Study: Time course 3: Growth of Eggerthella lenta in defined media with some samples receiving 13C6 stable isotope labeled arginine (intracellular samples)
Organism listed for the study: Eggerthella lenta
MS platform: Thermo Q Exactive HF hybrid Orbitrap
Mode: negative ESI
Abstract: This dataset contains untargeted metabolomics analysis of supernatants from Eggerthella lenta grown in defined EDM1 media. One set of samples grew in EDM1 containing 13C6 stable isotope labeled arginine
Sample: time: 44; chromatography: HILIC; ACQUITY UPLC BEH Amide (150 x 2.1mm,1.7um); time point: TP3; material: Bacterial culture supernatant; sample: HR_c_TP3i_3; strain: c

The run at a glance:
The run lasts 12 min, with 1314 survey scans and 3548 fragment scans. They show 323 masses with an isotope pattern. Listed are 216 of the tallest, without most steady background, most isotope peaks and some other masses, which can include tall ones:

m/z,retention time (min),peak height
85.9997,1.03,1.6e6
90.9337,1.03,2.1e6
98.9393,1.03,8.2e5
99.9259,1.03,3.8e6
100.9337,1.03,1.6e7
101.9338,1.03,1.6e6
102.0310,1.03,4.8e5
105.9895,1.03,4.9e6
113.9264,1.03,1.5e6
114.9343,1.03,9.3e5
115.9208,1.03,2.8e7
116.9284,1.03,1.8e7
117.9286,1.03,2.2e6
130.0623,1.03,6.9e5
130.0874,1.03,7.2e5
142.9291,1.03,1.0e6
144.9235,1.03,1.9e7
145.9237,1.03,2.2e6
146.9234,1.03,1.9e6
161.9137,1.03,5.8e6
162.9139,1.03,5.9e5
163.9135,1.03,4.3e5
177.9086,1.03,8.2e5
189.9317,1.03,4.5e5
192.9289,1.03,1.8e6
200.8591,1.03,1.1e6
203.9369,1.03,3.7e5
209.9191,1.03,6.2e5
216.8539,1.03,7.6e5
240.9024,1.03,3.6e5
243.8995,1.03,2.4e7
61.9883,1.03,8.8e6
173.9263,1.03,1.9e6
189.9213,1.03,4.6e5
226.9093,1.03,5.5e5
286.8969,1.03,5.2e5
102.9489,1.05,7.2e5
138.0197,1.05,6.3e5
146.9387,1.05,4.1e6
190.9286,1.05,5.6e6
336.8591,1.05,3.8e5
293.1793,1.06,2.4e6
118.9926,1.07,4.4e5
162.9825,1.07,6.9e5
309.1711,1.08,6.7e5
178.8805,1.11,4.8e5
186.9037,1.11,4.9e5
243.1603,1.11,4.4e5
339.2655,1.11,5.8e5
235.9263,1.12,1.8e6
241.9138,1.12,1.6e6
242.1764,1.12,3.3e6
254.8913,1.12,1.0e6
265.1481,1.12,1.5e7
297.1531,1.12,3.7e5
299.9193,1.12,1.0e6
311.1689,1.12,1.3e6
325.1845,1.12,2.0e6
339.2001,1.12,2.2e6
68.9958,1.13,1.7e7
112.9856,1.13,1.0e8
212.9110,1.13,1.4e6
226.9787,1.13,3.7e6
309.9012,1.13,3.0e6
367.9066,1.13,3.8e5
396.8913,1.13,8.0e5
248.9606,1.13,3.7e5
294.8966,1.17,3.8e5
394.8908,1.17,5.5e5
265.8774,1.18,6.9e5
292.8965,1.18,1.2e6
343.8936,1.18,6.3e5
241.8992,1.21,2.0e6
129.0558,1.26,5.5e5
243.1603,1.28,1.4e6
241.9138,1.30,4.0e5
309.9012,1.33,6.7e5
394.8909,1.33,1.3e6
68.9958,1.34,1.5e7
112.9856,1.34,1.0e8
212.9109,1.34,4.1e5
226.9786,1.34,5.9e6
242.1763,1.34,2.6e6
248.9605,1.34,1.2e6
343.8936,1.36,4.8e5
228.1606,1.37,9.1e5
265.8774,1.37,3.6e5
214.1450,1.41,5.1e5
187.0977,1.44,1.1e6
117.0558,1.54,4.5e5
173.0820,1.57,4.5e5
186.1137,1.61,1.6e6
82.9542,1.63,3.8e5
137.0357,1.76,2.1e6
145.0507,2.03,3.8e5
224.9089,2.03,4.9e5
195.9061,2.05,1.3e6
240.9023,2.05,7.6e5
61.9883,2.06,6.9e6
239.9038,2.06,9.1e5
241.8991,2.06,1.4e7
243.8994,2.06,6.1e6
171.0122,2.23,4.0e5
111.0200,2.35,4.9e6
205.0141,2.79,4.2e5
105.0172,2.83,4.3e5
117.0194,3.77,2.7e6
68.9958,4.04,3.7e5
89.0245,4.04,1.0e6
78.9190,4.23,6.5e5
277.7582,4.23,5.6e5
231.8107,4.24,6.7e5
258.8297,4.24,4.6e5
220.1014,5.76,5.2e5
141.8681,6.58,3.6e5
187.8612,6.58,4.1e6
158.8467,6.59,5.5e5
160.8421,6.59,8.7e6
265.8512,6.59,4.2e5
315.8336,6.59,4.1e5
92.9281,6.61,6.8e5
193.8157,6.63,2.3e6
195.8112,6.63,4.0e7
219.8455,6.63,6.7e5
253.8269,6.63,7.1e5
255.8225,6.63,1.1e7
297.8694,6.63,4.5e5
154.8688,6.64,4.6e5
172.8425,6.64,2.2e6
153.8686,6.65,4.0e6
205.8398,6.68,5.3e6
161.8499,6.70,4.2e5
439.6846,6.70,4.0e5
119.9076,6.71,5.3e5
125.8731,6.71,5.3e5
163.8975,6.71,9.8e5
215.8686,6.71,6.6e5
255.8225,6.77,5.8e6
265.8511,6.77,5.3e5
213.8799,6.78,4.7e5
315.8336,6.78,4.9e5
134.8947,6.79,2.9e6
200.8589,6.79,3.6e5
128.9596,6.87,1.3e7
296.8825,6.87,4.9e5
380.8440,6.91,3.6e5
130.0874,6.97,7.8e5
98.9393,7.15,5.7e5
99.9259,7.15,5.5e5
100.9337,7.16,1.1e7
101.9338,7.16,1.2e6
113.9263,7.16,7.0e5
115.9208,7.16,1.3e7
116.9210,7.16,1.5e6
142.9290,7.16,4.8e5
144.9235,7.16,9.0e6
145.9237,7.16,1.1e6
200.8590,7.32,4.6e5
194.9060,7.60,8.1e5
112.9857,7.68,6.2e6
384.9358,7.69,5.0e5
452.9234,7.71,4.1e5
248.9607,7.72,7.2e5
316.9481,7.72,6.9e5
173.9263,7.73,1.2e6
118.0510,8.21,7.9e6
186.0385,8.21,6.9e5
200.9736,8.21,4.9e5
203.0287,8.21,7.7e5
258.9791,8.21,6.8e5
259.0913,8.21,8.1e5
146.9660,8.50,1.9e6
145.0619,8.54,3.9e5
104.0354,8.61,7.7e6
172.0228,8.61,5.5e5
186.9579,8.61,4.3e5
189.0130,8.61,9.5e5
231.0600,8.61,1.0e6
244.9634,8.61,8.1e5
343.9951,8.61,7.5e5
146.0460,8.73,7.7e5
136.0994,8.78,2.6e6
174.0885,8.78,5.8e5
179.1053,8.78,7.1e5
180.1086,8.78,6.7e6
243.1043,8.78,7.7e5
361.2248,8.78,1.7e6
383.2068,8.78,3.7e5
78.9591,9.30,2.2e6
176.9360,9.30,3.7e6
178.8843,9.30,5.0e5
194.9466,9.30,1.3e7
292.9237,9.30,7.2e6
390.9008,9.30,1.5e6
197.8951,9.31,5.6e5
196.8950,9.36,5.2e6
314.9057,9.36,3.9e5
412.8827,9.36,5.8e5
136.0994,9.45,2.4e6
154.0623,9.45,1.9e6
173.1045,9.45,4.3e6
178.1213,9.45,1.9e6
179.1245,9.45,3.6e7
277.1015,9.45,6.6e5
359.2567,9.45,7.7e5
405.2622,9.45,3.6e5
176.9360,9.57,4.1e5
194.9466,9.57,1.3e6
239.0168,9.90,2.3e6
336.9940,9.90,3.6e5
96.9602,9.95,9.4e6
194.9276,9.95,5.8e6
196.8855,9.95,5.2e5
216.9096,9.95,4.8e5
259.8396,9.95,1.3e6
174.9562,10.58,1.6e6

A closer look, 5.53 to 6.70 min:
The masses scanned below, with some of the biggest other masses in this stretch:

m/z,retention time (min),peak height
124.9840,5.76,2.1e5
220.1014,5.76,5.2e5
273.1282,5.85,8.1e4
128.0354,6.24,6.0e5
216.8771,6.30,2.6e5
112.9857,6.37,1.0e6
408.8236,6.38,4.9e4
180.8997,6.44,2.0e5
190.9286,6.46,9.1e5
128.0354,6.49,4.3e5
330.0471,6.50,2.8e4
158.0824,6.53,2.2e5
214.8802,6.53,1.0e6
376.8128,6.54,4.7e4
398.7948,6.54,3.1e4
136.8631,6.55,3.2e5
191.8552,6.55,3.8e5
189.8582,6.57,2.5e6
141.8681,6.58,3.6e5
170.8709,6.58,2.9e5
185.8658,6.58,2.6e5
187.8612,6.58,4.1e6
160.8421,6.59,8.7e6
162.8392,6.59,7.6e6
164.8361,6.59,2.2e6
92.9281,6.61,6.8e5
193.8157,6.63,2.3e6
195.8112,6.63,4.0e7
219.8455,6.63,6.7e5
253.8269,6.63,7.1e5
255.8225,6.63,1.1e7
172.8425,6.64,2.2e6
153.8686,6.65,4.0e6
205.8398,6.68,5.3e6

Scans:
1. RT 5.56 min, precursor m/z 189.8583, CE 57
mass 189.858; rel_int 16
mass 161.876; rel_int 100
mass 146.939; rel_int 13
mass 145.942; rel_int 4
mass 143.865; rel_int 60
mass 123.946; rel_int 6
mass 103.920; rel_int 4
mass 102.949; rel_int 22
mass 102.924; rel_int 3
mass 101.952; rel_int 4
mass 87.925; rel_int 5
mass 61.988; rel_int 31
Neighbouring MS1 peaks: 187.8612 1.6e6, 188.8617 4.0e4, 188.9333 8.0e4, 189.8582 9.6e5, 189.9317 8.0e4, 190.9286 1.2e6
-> Likely inorganic or metal-containing ion. Confidence 0.80.

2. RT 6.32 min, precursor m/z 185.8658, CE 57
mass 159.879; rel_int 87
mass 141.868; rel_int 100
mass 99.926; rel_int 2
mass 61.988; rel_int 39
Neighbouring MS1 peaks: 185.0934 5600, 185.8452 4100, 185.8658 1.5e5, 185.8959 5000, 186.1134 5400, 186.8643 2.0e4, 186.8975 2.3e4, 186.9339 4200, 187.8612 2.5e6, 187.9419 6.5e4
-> Likely inorganic or metal-containing ion. Confidence 0.80.

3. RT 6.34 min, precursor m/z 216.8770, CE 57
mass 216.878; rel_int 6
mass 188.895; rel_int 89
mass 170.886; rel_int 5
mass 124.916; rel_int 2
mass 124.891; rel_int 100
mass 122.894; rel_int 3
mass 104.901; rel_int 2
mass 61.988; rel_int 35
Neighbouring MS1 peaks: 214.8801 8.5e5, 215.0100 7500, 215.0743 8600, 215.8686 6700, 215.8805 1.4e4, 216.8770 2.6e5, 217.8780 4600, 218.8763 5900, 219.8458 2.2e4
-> Likely inorganic or metal-containing ion. Confidence 0.80.

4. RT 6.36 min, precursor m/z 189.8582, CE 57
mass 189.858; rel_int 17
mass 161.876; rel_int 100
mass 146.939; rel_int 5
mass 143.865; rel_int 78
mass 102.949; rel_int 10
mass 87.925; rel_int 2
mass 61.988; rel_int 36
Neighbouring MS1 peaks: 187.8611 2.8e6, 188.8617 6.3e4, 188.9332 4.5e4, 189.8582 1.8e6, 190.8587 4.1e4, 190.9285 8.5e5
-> Likely inorganic or metal-containing ion. Confidence 0.80.

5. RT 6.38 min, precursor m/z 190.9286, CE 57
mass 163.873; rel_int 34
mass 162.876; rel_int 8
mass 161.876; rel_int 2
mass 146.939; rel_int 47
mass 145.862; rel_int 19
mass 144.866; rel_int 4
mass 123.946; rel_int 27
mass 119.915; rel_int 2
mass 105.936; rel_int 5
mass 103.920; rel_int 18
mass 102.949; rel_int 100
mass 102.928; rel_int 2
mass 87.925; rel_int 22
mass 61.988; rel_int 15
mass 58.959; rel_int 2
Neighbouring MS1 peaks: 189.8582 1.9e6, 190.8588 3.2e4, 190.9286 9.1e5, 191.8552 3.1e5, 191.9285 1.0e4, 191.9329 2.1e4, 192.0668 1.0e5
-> Likely inorganic or metal-containing ion. Confidence 0.80.

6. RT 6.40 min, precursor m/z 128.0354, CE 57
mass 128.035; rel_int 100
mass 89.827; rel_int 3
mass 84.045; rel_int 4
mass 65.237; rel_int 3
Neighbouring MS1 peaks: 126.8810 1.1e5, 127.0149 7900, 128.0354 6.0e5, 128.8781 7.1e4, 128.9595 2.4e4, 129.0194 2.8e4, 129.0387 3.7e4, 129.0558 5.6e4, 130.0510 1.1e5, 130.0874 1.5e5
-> The ion is C5H6NO3-. This scan alone may not settle the call.

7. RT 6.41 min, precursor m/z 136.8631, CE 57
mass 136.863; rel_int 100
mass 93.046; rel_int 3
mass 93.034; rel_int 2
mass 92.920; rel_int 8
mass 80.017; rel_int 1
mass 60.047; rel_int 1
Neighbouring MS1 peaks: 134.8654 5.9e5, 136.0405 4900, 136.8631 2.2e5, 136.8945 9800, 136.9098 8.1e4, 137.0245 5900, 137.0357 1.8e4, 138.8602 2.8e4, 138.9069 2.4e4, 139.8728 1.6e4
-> Likely inorganic or metal-containing ion. This scan alone may not settle the call. Confidence 0.78.

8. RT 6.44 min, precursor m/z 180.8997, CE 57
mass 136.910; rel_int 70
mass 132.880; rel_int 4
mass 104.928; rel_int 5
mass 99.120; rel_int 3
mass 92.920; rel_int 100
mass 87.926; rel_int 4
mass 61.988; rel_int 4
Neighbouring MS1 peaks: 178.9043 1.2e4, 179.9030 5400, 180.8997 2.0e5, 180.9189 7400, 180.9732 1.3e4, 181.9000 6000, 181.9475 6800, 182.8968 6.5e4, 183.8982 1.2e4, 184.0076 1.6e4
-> Likely inorganic or metal-containing ion. Confidence 0.80.

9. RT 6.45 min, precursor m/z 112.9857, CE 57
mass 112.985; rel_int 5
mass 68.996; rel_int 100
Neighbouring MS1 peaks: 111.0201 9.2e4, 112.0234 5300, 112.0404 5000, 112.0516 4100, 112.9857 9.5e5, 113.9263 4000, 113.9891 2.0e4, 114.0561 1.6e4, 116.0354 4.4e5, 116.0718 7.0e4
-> Likely Trifluoroacetic acid, O=C(O)C(F)(F)F (C2HF3O2, [M-H]-). This scan alone may not settle the call. Confidence 0.76.
Annotated peaks:
- 112.985: precursor
- 68.996: CF3- loss of CO2
Chance of each structure for C2HF3O2 [M-H]-:
- 0.76 Trifluoroacetic acid, O=C(O)C(F)(F)F
- 0.24 not listed

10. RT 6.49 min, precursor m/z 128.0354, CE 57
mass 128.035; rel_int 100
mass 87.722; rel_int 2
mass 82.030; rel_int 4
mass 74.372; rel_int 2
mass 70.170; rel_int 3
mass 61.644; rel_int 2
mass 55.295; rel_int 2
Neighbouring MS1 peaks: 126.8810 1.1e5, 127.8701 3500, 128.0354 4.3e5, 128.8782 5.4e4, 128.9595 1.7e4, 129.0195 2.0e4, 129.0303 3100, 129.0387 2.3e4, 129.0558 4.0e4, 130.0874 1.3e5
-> The ion is C5H6NO3-. This scan alone may not settle the call.

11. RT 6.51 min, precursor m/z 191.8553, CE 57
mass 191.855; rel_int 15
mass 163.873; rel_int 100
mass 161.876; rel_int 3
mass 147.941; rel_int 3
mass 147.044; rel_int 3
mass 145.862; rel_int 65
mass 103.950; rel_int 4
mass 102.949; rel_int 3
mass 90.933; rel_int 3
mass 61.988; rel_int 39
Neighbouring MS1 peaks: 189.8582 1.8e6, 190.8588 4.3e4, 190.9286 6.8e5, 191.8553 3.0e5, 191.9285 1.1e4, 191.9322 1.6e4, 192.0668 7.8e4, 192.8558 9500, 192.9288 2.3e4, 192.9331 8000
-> Likely inorganic or metal-containing ion. Confidence 0.80.

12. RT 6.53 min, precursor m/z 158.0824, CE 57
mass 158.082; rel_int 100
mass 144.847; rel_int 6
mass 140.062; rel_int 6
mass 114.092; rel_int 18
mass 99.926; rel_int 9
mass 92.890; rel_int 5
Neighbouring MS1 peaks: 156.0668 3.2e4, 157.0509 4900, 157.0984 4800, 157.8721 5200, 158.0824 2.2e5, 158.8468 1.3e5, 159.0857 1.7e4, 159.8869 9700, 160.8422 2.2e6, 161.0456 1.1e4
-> Likely formula C7H13NO3 ([M-H]-, ion C7H12NO3-).

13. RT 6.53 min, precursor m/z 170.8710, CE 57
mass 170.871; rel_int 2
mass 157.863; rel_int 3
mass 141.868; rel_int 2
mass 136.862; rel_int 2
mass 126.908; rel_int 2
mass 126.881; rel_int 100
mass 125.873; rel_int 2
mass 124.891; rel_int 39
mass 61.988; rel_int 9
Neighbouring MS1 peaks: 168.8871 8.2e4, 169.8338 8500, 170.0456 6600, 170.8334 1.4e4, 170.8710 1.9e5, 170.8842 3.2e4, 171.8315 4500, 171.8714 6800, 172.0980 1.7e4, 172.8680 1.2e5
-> Likely inorganic or metal-containing ion. Confidence 0.80.

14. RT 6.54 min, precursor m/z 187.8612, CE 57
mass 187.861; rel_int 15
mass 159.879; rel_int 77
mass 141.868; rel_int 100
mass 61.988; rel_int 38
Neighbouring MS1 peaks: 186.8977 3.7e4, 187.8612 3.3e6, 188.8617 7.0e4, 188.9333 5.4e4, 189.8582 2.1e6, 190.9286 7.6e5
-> Likely inorganic or metal-containing ion. Confidence 0.80.

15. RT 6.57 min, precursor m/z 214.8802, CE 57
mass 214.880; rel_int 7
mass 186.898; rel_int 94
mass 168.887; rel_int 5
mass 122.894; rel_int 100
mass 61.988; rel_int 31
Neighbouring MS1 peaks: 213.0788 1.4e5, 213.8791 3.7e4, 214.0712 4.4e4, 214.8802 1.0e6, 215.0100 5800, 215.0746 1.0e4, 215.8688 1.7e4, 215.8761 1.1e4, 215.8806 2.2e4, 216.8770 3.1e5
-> Likely inorganic or metal-containing ion. Confidence 0.80.

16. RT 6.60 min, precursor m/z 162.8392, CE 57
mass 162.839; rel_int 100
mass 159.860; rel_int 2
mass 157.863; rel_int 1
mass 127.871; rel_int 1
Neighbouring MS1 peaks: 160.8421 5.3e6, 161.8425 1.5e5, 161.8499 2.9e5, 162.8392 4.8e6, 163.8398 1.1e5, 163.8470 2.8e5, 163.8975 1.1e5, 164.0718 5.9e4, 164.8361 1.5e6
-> Likely inorganic or metal-containing ion. Confidence 0.80.

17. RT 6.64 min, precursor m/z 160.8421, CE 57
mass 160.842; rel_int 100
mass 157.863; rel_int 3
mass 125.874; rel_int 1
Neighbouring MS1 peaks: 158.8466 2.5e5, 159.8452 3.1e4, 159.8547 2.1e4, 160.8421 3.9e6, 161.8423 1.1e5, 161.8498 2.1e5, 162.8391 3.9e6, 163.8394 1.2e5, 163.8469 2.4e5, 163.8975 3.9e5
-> Likely inorganic or metal-containing ion. This scan alone may not settle the call. Confidence 0.78.

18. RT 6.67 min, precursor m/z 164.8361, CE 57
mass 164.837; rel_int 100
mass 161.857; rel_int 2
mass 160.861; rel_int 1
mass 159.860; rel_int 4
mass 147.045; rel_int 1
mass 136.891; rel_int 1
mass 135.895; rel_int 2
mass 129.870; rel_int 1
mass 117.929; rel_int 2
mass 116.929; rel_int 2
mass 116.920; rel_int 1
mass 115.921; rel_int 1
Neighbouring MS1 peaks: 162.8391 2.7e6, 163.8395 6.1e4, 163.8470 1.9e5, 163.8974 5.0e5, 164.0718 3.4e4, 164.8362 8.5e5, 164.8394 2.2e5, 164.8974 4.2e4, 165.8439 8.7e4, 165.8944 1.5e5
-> Likely inorganic or metal-containing ion. Confidence 0.80.

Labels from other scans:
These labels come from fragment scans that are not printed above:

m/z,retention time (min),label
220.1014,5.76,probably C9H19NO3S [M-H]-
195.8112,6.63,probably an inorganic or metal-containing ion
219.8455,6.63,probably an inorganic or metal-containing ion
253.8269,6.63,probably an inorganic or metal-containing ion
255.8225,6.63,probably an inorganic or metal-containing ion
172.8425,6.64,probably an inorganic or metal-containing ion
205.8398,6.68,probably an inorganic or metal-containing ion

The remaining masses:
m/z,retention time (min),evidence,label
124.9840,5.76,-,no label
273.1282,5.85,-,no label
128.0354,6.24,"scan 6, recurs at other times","probably C5H6NO3- (perhaps background, or a peak's tail)"
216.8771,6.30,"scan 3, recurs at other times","probably an inorganic or metal-containing ion (perhaps background, or a peak's tail)"
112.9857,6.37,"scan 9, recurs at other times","likely Trifluoroacetic acid, C2HF3O2 [M-H]-, usually a lab contaminant (perhaps background, or a peak's tail)"
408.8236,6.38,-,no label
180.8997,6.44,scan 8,probably an inorganic or metal-containing ion
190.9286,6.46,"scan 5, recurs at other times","probably an inorganic or metal-containing ion (perhaps background, or a peak's tail)"
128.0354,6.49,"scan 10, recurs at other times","probably C5H6NO3- (perhaps background, or a peak's tail)"
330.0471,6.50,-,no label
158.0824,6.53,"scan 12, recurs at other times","probably C7H13NO3 [M-H]- (perhaps background, or a peak's tail)"
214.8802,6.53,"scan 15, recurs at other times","probably an inorganic or metal-containing ion (perhaps background, or a peak's tail)"
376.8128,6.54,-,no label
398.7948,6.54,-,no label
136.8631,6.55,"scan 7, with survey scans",probably an isotope peak of 134.8654
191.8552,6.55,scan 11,probably an inorganic or metal-containing ion
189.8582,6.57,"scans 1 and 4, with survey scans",probably an isotope peak of 187.8612
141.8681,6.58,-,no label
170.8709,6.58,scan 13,probably an inorganic or metal-containing ion
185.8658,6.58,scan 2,probably an inorganic or metal-containing ion
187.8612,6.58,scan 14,probably an inorganic or metal-containing ion
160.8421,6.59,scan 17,probably an inorganic or metal-containing ion
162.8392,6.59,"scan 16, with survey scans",probably an isotope peak of 160.8421
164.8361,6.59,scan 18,probably an inorganic or metal-containing ion
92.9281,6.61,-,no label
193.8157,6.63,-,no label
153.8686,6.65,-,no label